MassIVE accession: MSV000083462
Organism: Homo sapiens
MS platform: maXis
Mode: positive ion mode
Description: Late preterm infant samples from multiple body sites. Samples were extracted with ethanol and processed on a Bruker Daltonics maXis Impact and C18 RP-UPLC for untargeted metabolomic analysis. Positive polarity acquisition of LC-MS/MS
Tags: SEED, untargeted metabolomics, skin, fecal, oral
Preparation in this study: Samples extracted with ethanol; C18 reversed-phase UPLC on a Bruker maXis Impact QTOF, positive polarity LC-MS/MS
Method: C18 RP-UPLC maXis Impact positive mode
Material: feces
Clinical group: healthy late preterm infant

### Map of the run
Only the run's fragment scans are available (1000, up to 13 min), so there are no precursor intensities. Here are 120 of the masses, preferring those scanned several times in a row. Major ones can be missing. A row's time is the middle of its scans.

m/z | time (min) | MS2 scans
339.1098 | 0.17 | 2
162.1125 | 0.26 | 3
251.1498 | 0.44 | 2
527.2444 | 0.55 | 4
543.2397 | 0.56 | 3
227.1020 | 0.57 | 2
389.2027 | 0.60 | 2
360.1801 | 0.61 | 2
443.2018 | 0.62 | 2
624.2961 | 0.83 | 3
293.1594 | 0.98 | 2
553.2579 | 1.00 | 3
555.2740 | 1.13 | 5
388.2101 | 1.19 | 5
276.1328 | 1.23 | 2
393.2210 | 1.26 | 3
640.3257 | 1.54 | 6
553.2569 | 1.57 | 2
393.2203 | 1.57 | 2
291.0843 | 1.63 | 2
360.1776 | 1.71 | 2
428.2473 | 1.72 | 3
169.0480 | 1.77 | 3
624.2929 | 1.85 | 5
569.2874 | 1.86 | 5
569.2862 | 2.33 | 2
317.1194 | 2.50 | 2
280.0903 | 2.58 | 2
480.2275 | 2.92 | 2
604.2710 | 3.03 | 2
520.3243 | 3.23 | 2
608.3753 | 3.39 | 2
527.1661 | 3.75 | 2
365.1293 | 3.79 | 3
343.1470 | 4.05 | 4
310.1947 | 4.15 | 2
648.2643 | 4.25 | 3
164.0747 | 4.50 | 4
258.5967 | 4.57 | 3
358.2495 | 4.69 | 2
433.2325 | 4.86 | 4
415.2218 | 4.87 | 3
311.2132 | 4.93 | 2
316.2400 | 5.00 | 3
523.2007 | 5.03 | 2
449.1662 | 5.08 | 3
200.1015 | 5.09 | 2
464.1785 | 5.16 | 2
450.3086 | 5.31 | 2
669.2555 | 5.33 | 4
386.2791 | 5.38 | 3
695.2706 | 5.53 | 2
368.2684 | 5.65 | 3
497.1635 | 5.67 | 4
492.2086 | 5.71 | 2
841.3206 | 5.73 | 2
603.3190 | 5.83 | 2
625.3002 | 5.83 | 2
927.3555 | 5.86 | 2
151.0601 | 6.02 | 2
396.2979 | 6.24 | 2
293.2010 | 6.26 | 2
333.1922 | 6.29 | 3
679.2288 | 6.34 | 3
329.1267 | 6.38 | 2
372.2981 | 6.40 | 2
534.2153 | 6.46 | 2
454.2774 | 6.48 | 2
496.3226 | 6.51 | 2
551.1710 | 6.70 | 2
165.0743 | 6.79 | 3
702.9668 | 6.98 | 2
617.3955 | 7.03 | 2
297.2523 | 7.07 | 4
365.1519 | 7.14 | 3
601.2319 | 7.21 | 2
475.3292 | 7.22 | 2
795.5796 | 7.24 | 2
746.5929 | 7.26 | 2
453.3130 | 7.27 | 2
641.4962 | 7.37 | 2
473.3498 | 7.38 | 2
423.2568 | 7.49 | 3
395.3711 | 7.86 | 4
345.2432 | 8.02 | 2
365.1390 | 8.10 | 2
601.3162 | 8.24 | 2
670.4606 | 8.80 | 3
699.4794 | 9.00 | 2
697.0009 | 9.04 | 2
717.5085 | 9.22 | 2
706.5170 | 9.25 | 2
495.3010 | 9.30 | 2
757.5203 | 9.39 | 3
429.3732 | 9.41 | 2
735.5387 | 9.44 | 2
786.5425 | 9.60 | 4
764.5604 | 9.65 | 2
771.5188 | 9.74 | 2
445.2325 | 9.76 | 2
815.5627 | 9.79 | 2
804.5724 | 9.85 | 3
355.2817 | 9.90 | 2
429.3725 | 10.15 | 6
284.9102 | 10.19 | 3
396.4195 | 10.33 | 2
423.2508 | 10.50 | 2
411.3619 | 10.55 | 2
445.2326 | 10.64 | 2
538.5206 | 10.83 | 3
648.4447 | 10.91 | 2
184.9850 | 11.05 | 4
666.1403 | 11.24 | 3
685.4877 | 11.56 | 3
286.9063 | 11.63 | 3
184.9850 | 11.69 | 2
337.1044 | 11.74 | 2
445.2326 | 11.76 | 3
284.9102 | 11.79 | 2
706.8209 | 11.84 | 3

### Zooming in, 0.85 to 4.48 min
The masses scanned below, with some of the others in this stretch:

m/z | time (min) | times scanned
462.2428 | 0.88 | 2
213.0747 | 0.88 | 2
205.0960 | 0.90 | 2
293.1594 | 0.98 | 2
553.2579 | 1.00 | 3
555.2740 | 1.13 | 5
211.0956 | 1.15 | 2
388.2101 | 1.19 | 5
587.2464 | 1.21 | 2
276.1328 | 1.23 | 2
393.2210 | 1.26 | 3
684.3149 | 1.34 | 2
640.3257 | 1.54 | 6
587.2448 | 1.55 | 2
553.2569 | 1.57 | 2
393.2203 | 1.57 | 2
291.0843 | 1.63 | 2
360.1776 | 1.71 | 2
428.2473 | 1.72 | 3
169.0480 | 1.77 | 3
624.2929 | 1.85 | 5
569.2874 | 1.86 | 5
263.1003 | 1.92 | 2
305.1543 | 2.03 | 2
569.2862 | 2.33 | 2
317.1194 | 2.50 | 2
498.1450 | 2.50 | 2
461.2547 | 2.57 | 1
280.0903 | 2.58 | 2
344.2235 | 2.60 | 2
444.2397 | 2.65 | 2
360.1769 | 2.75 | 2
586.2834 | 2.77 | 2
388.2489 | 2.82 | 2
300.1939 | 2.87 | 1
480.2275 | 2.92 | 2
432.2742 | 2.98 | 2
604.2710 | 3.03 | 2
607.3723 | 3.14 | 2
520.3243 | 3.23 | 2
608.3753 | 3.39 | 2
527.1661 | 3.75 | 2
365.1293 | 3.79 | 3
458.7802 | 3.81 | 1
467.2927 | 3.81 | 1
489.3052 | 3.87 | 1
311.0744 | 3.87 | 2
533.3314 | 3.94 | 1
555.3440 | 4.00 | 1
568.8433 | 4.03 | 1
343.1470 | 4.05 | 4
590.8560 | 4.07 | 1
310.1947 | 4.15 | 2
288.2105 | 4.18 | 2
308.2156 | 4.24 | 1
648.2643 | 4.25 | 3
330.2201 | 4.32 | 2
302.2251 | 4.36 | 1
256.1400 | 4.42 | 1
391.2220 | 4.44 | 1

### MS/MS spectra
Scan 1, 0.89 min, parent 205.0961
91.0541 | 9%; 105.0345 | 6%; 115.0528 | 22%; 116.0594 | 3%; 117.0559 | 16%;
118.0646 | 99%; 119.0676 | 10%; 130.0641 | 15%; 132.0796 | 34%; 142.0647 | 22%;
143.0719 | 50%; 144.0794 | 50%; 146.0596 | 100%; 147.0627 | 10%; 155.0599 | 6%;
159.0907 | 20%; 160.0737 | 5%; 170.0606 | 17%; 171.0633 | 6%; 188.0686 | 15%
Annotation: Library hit: Tryptophan; C11H12N2O2; [M+H]+; NC(Cc1c[nH]c2ccccc12)C(=O)O.
Fragment ions:
91.0541 = C7H7+
115.0528 = C9H7+ (C2H6N2O2 lost)
118.0646 = C8H8N+ (piece *c1c[nH]c2ccccc12)
130.0641 = C9H8N+ indolylmethyl (quinolinium)
132.0796 = C9H10N+ (piece *Cc1c[nH]c2ccccc12)
142.0647 = C10H8N+ (CH5NO2 lost)
144.0794 = C10H10N+ (CH3NO2 lost)
146.0596 = C9H8NO+ (C2H5NO lost)
159.0907 = C10H11N2+ tryptophan immonium
170.0606 = C11H8NO+ (H2O + NH3 lost)

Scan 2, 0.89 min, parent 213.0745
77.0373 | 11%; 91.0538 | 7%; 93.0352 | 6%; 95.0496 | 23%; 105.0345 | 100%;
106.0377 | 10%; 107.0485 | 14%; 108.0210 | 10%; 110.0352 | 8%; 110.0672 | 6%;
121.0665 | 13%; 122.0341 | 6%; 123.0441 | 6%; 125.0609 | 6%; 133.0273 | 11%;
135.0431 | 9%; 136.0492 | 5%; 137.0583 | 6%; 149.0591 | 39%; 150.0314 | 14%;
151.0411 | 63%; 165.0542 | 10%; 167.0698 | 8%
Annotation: Likely formula C10H12O5 ([M+H]+, ion C10H13O5+).
Fragment ions:
77.0373 = C6H5+
91.0538 = C7H7+
93.0352 = C6H5O+
95.0496 = C6H7O+
105.0345 = C7H5O+
107.0485 = C7H7O+
121.0665 = C8H9O+ (C2H4O4 lost)
123.0441 = C7H7O2+ (C3H6O3 lost)
125.0609 = C7H9O2+ (C3H4O3 lost)
133.0273 = C8H5O2+
135.0431 = C8H7O2+ (C2H6O3 lost)
137.0583 = C8H9O2+ (C2H4O3 lost)
149.0591 = C9H9O2+ (CH2O2 + H2O lost)
151.0411 = C8H7O3+ (C2H6O2 lost)
165.0542 = C9H9O3+ (CH4O2 lost)
167.0698 = C9H11O3+ (CH2O2 lost)

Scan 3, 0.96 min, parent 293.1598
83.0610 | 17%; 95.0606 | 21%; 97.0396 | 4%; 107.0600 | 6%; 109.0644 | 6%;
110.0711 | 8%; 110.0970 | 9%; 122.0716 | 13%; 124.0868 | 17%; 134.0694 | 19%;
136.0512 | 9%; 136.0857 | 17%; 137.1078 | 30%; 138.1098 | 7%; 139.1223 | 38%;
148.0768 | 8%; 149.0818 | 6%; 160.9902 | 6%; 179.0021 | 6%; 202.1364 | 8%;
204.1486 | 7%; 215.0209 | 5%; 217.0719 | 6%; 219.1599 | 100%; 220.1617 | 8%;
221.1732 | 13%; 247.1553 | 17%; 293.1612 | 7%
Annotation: Ion formula C14H21N4O3+; adduct and structure open.
Fragment ions:
83.0610 = C4H7N2+
95.0606 = C5H7N2+
107.0600 = C6H7N2+
109.0644 = C7H9O+
110.0711 = C5H8N3+
110.0970 = C7H12N+
122.0716 = C6H8N3+
124.0868 = C6H10N3+
136.0512 = C6H6N3O+
136.0857 = C7H10N3+
137.1078 = C8H13N2+
139.1223 = C8H15N2+
148.0768 = C9H10NO+
149.0818 = C7H9N4+
202.1364 = C12H16N3+ (C2H5NO3 lost)
204.1486 = C12H18N3+ (C2H3NO3 lost)
219.1599 = C12H19N4+ (C2H2O3 lost)
247.1553 = C13H19N4O+ (CH2O2 lost)
293.1612 = C14H21N4O3+ precursor
Ranked candidates for C14H20N4O3 [M+H]+:
CC(C)CC1NC=CN(C(Cc2cnc[nH]2)C(=O)O)C1=O (in silico): 0.10
none of these: 0.90

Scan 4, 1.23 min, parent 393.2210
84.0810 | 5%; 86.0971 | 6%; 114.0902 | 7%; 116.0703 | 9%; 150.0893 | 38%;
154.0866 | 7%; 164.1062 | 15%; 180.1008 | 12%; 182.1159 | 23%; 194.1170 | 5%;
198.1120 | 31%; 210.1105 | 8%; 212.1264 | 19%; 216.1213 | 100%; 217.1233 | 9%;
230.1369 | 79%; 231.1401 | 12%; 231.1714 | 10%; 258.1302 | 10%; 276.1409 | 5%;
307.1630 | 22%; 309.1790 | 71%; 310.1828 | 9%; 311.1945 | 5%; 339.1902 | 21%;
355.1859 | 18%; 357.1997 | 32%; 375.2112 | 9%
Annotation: Likely formula C17H32N2O8 ([M+H]+, ion C17H33N2O8+).
Fragment ions:
84.0810 = C5H10N+
86.0971 = C5H12N+
114.0902 = C6H12NO+
116.0703 = C5H10NO2+
154.0866 = C8H12NO2+
164.1062 = C10H14NO+
180.1008 = C10H14NO2+
182.1159 = C10H16NO2+
194.1170 = C11H16NO2+
198.1120 = C10H16NO3+
212.1264 = C11H18NO3+
216.1213 = C10H18NO4+
230.1369 = C11H20NO4+
231.1714 = C11H23N2O3+
339.1902 = C17H27N2O5+ (3 H2O lost)
357.1997 = C17H29N2O6+ (2 H2O lost)
375.2112 = C17H31N2O7+ (H2O lost)

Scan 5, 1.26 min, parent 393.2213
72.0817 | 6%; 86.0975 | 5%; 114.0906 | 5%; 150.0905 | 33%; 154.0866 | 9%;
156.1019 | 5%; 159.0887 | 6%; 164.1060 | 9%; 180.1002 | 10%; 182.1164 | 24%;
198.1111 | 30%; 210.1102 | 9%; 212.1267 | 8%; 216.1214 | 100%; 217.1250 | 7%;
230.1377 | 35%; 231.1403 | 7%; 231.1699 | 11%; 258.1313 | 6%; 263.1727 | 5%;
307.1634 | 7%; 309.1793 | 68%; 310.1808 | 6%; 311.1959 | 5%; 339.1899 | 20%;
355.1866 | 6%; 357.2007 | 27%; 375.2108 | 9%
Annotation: Likely formula C17H32N2O8 ([M+H]+, ion C17H33N2O8+). Class: Carboxylic acids and derivatives.
Fragment ions:
72.0817 = C4H10N+
86.0975 = C5H12N+
114.0906 = C6H12NO+
150.0905 = C9H12NO+
154.0866 = C8H12NO2+
156.1019 = C8H14NO2+
164.1060 = C10H14NO+
182.1164 = C10H16NO2+
198.1111 = C10H16NO3+
212.1267 = C11H18NO3+
216.1214 = C10H18NO4+
230.1377 = C11H20NO4+
231.1699 = C11H23N2O3+
258.1313 = C12H20NO5+
309.1793 = C16H25N2O4+
311.1959 = C16H27N2O4+
339.1899 = C17H27N2O5+ (3 H2O lost)
357.2007 = C17H29N2O6+ (2 H2O lost)
375.2108 = C17H31N2O7+ (H2O lost)

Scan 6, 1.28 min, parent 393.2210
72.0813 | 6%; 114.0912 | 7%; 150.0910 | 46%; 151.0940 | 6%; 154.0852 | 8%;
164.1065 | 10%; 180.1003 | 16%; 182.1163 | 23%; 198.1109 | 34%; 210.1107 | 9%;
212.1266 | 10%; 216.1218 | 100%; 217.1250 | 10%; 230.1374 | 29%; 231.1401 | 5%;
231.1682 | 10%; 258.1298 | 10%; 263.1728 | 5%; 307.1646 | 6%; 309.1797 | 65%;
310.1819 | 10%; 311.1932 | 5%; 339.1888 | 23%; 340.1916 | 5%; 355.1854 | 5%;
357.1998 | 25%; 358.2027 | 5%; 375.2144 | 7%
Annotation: Likely formula C17H32N2O8 ([M+H]+, ion C17H33N2O8+). Class: Carboxylic acids and derivatives.
Fragment ions:
72.0813 = C4H10N+
114.0912 = C6H12NO+
150.0910 = C9H12NO+
154.0852 = C8H12NO2+
164.1065 = C10H14NO+
182.1163 = C10H16NO2+
198.1109 = C10H16NO3+
212.1266 = C11H18NO3+
216.1218 = C10H18NO4+
230.1374 = C11H20NO4+
231.1682 = C11H23N2O3+
307.1646 = C16H23N2O4+
309.1797 = C16H25N2O4+
357.1998 = C17H29N2O6+ (2 H2O lost)
375.2144 = C17H31N2O7+ (H2O lost)

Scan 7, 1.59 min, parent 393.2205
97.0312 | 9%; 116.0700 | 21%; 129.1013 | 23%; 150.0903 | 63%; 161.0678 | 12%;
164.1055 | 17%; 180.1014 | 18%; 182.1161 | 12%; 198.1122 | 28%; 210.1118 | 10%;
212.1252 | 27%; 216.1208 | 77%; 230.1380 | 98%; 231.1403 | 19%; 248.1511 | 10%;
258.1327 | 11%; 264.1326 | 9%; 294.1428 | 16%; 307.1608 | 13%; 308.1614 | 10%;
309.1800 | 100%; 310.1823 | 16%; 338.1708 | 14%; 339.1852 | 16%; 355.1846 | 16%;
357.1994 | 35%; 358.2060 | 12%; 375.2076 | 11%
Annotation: Likely formula C17H32N2O8 ([M+H]+, ion C17H33N2O8+).
Fragment ions:
116.0700 = C5H10NO2+
129.1013 = C6H13N2O+
150.0903 = C9H12NO+
164.1055 = C10H14NO+
180.1014 = C10H14NO2+
182.1161 = C10H16NO2+
198.1122 = C10H16NO3+
210.1118 = C11H16NO3+
230.1380 = C11H20NO4+
248.1511 = C11H22NO5+
258.1327 = C12H20NO5+
309.1800 = C16H25N2O4+
357.1994 = C17H29N2O6+ (2 H2O lost)

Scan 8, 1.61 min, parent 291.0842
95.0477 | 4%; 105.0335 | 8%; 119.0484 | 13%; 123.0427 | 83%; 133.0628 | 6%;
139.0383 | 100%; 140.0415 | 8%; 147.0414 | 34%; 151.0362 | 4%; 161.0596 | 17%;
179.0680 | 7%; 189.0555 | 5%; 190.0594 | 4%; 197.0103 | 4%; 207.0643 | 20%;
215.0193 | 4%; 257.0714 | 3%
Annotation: Putatively epicatechin (C15H14O6, [M+H]+): Oc1cc(O)c2c(c1)OC(c1ccc(O)c(O)c1)C(O)C2 The isomer 3`,4,4`,5,7-Pentahydroxyflavan (Oc1cc(O)c2c(c1)OC(c1ccc(O)c(O)c1)CC2O) fits about as well.
Fragment ions:
95.0477 = C6H7O+
119.0484 = C8H7O+
123.0427 = C7H7O2+
139.0383 = C7H7O3+
161.0596 = C10H9O2+
189.0555 = C11H9O3+
207.0643 = C11H11O4+ (C4H4O2 lost)

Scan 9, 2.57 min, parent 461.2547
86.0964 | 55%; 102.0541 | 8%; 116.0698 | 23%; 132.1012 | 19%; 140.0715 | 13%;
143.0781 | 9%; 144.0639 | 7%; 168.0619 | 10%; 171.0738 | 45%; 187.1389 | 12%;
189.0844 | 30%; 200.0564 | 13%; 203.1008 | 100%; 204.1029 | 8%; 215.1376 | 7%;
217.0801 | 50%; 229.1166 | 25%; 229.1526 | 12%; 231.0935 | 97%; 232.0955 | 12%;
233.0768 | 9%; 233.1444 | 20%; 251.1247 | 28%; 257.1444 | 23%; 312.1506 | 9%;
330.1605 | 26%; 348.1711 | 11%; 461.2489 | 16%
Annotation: By mass alone: 116.0698 C5H10NO2+, 102.0541 C4H8NO2+, 86.0964 C5H12N+. Often a marker: 86.0964 (leucine or isoleucine immonium); isomers are possible. No confident formula. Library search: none.

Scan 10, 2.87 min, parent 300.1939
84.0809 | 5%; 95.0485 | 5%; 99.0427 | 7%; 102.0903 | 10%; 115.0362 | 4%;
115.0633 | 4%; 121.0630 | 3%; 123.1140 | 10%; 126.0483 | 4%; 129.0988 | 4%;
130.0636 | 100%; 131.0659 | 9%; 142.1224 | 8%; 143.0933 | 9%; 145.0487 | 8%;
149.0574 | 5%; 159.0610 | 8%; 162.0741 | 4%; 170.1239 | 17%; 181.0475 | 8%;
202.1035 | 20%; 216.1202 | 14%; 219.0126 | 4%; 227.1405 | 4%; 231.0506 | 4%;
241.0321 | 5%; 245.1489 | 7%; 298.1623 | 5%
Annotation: By mass alone: 84.0809 C5H10N+. Formula candidates: C12H31NO5P+, score 0.13. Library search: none.

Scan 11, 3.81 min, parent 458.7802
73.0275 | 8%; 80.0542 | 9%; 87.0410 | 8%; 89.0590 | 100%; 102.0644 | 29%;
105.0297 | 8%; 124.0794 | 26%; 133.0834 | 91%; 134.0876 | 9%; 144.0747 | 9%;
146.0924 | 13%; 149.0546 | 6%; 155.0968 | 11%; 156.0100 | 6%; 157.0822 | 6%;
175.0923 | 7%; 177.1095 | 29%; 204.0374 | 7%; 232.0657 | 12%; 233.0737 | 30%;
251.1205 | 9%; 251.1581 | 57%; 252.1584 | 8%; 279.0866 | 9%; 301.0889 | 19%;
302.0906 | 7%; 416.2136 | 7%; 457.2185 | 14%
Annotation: By mass alone: 89.0590 C4H9O2+, 73.0275 C3H5O2+. Often a marker: 89.0590 (polyethylene glycol unit); isomers are possible. No confident formula. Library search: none.

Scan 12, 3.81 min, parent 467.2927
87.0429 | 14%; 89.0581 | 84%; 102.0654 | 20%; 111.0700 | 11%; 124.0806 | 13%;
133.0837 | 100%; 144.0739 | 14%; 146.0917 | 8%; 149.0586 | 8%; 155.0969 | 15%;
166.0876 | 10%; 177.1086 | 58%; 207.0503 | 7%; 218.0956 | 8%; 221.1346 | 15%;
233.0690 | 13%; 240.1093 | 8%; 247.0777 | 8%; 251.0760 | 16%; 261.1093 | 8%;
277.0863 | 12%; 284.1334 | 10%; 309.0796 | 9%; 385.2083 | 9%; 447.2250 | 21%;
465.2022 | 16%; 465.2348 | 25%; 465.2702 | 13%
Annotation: By mass alone: 89.0581 C4H9O2+, 87.0429 C4H7O2+. Often a marker: 89.0581 (polyethylene glycol unit); isomers are possible. No confident formula. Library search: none.

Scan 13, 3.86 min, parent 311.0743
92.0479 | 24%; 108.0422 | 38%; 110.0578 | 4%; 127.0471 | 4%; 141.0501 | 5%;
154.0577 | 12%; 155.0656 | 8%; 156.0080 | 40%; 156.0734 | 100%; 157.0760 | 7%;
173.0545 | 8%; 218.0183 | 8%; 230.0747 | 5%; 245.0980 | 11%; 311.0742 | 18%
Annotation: No confident formula. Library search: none. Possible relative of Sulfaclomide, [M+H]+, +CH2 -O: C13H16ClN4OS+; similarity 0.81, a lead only.

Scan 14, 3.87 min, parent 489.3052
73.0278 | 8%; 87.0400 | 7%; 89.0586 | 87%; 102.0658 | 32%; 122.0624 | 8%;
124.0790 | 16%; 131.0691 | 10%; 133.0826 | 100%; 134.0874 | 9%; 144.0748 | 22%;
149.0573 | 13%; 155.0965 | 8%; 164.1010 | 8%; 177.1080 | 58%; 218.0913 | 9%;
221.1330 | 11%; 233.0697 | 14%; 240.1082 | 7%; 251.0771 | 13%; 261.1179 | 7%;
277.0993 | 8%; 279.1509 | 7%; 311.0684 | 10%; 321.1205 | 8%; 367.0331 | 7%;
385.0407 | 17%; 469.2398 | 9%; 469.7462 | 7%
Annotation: By mass alone: 89.0586 C4H9O2+, 73.0278 C3H5O2+. Often a marker: 89.0586 (polyethylene glycol unit); isomers are possible. No confident formula. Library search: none.

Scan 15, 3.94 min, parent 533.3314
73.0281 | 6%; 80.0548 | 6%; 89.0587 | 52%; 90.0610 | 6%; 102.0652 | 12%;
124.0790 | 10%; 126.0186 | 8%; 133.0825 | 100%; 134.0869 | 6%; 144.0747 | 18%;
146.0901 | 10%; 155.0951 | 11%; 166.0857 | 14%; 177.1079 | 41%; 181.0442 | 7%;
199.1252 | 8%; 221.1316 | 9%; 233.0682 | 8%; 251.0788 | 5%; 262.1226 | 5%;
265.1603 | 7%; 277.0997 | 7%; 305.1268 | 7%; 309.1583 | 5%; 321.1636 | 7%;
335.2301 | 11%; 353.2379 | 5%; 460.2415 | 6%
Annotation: Best ion formula, uncertain: C26H49N2O7S+. This ion alone may not settle the call.

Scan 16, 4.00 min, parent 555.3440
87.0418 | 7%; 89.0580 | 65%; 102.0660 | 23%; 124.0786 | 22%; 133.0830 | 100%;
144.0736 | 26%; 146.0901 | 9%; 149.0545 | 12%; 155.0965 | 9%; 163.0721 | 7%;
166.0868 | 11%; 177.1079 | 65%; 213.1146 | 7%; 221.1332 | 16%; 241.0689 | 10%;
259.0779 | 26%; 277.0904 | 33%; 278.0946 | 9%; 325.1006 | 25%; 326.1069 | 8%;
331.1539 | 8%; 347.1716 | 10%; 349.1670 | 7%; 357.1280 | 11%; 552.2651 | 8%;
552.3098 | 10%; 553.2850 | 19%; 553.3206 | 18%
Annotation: Best ion formula, uncertain: C32H47N2O6+. This ion alone may not settle the call.

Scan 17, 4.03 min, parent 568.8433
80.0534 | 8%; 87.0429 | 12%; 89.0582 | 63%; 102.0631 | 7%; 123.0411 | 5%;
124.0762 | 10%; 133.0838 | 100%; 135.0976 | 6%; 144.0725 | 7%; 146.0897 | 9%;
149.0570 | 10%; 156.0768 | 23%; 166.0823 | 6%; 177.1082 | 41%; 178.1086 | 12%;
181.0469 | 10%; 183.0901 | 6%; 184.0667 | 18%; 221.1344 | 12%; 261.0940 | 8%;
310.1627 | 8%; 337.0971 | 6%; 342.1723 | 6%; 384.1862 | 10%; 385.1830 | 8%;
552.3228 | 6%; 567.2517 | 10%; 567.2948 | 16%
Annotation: By mass alone: 89.0582 C4H9O2+, 87.0429 C4H7O2+. Often a marker: 89.0582 (polyethylene glycol unit); isomers are possible. No confident formula. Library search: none.

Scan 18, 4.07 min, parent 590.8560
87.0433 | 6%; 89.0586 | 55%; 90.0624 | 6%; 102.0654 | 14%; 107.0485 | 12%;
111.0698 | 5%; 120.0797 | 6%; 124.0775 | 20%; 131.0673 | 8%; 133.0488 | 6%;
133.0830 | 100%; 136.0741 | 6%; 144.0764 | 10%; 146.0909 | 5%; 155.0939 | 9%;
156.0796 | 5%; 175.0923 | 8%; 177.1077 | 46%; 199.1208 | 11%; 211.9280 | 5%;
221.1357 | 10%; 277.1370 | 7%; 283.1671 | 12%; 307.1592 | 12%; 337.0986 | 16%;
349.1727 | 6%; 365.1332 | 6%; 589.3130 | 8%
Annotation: By mass alone: 146.0909 C5H12N3O2+, 124.0775 C7H10NO+, 89.0586 C4H9O2+, 87.0433 C4H7O2+. Often a marker: 89.0586 (polyethylene glycol unit); isomers are possible. No confident formula. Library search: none.

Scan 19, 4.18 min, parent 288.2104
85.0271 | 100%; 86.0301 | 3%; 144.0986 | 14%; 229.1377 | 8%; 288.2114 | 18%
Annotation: Formula candidates: C15H31NO2P+, score 0.16. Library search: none.

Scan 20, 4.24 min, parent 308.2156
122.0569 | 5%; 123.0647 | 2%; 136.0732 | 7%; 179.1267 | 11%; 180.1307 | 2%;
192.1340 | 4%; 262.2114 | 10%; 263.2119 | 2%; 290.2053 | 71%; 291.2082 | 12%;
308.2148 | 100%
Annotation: Precursor loses H2O to 290.2053, CH2O2 to 262.2114. No confident formula. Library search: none.

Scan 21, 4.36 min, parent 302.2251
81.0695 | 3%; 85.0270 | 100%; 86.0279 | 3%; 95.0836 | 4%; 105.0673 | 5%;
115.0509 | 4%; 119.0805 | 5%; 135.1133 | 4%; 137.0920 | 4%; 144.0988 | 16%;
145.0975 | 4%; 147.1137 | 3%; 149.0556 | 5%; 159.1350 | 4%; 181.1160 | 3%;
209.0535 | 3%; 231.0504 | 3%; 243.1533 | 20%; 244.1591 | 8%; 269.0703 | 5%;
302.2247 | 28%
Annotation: Precursor loses C3H9N to 243.1533. Formula candidates: C16H33NO2P+, score 0.22. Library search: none.

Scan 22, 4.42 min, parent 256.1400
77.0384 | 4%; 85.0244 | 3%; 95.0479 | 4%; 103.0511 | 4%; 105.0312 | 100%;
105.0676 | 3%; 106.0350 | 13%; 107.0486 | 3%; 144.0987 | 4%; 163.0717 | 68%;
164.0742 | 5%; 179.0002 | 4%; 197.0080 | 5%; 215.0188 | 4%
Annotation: No confident formula. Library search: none.

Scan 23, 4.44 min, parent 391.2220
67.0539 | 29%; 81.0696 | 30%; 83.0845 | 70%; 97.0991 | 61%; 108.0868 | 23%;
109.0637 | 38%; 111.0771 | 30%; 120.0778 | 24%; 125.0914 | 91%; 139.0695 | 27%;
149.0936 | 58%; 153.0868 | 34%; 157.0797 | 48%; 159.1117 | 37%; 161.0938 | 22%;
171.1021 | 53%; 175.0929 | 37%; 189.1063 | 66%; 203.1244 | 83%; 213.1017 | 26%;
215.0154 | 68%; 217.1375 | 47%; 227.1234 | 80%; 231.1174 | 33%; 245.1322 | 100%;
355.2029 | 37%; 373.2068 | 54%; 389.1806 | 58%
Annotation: Best ion formula, uncertain: C19H32N2NaO5+. This ion alone may not settle the call.
Fragment ions:
81.0696 = C6H9+
83.0845 = C6H11+
111.0771 = C5H12NaO+
120.0778 = C6H11NNa+
153.0868 = C4H13N2O4+
159.1117 = C7H15N2O2+
171.1021 = C9H15O3+
227.1234 = C10H20NaO4+
373.2068 = C19H30N2NaO4+ (H2O lost)

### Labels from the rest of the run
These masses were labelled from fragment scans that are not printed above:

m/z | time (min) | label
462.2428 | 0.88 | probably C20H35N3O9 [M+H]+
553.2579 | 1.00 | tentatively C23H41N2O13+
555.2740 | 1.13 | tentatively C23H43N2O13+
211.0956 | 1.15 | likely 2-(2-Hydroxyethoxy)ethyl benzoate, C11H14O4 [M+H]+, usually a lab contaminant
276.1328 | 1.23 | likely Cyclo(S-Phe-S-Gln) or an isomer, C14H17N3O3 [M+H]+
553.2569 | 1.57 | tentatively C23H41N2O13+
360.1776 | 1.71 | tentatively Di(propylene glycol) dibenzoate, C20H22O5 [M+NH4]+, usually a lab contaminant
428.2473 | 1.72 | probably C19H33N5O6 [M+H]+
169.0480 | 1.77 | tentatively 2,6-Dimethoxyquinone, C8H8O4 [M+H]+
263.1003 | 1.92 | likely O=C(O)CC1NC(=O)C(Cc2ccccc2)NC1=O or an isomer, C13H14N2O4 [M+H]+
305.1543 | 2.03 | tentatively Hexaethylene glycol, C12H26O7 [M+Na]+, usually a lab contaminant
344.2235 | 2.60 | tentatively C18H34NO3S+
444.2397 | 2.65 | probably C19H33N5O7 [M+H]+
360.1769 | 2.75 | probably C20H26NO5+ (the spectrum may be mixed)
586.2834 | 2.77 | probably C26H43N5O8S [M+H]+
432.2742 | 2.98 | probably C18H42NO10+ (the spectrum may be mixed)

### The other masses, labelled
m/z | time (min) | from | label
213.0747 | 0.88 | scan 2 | probably C10H12O5 [M+H]+
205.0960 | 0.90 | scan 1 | putatively Tryptophan, C11H12N2O2 [M+H]+
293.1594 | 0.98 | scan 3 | C14H21N4O3+
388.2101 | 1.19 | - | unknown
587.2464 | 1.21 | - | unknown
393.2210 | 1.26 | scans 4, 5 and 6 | probably C17H32N2O8 [M+H]+
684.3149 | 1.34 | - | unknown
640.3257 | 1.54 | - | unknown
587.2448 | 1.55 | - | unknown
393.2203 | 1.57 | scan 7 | probably C17H32N2O8 [M+H]+
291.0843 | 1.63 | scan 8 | putatively epicatechin or an isomer, C15H14O6 [M+H]+
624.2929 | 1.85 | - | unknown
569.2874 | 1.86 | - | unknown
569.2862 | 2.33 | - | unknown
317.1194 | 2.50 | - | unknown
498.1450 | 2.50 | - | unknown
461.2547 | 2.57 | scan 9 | unknown
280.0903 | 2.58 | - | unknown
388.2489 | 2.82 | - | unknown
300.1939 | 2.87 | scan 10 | unknown
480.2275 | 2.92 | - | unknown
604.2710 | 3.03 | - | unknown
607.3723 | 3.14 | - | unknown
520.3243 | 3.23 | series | probably a PEG-type polymer or detergent, one of a series 44.026 Da apart in neutral mass
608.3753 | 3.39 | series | probably a PEG-type polymer or detergent, one of a series 44.026 Da apart in neutral mass
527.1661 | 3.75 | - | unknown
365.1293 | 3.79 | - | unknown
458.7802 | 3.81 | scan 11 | unknown
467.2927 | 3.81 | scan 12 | unknown
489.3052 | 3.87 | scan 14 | unknown
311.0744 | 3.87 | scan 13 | unknown
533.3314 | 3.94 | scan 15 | tentatively C26H49N2O7S+
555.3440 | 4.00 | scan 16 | tentatively C32H47N2O6+
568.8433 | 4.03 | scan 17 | unknown
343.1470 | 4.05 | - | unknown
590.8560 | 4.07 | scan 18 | unknown
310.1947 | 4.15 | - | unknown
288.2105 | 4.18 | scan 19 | unknown
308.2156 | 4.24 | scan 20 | unknown
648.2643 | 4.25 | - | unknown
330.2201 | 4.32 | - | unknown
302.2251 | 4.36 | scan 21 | unknown
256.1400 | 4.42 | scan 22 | unknown
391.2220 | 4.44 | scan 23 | tentatively C19H32N2NaO5+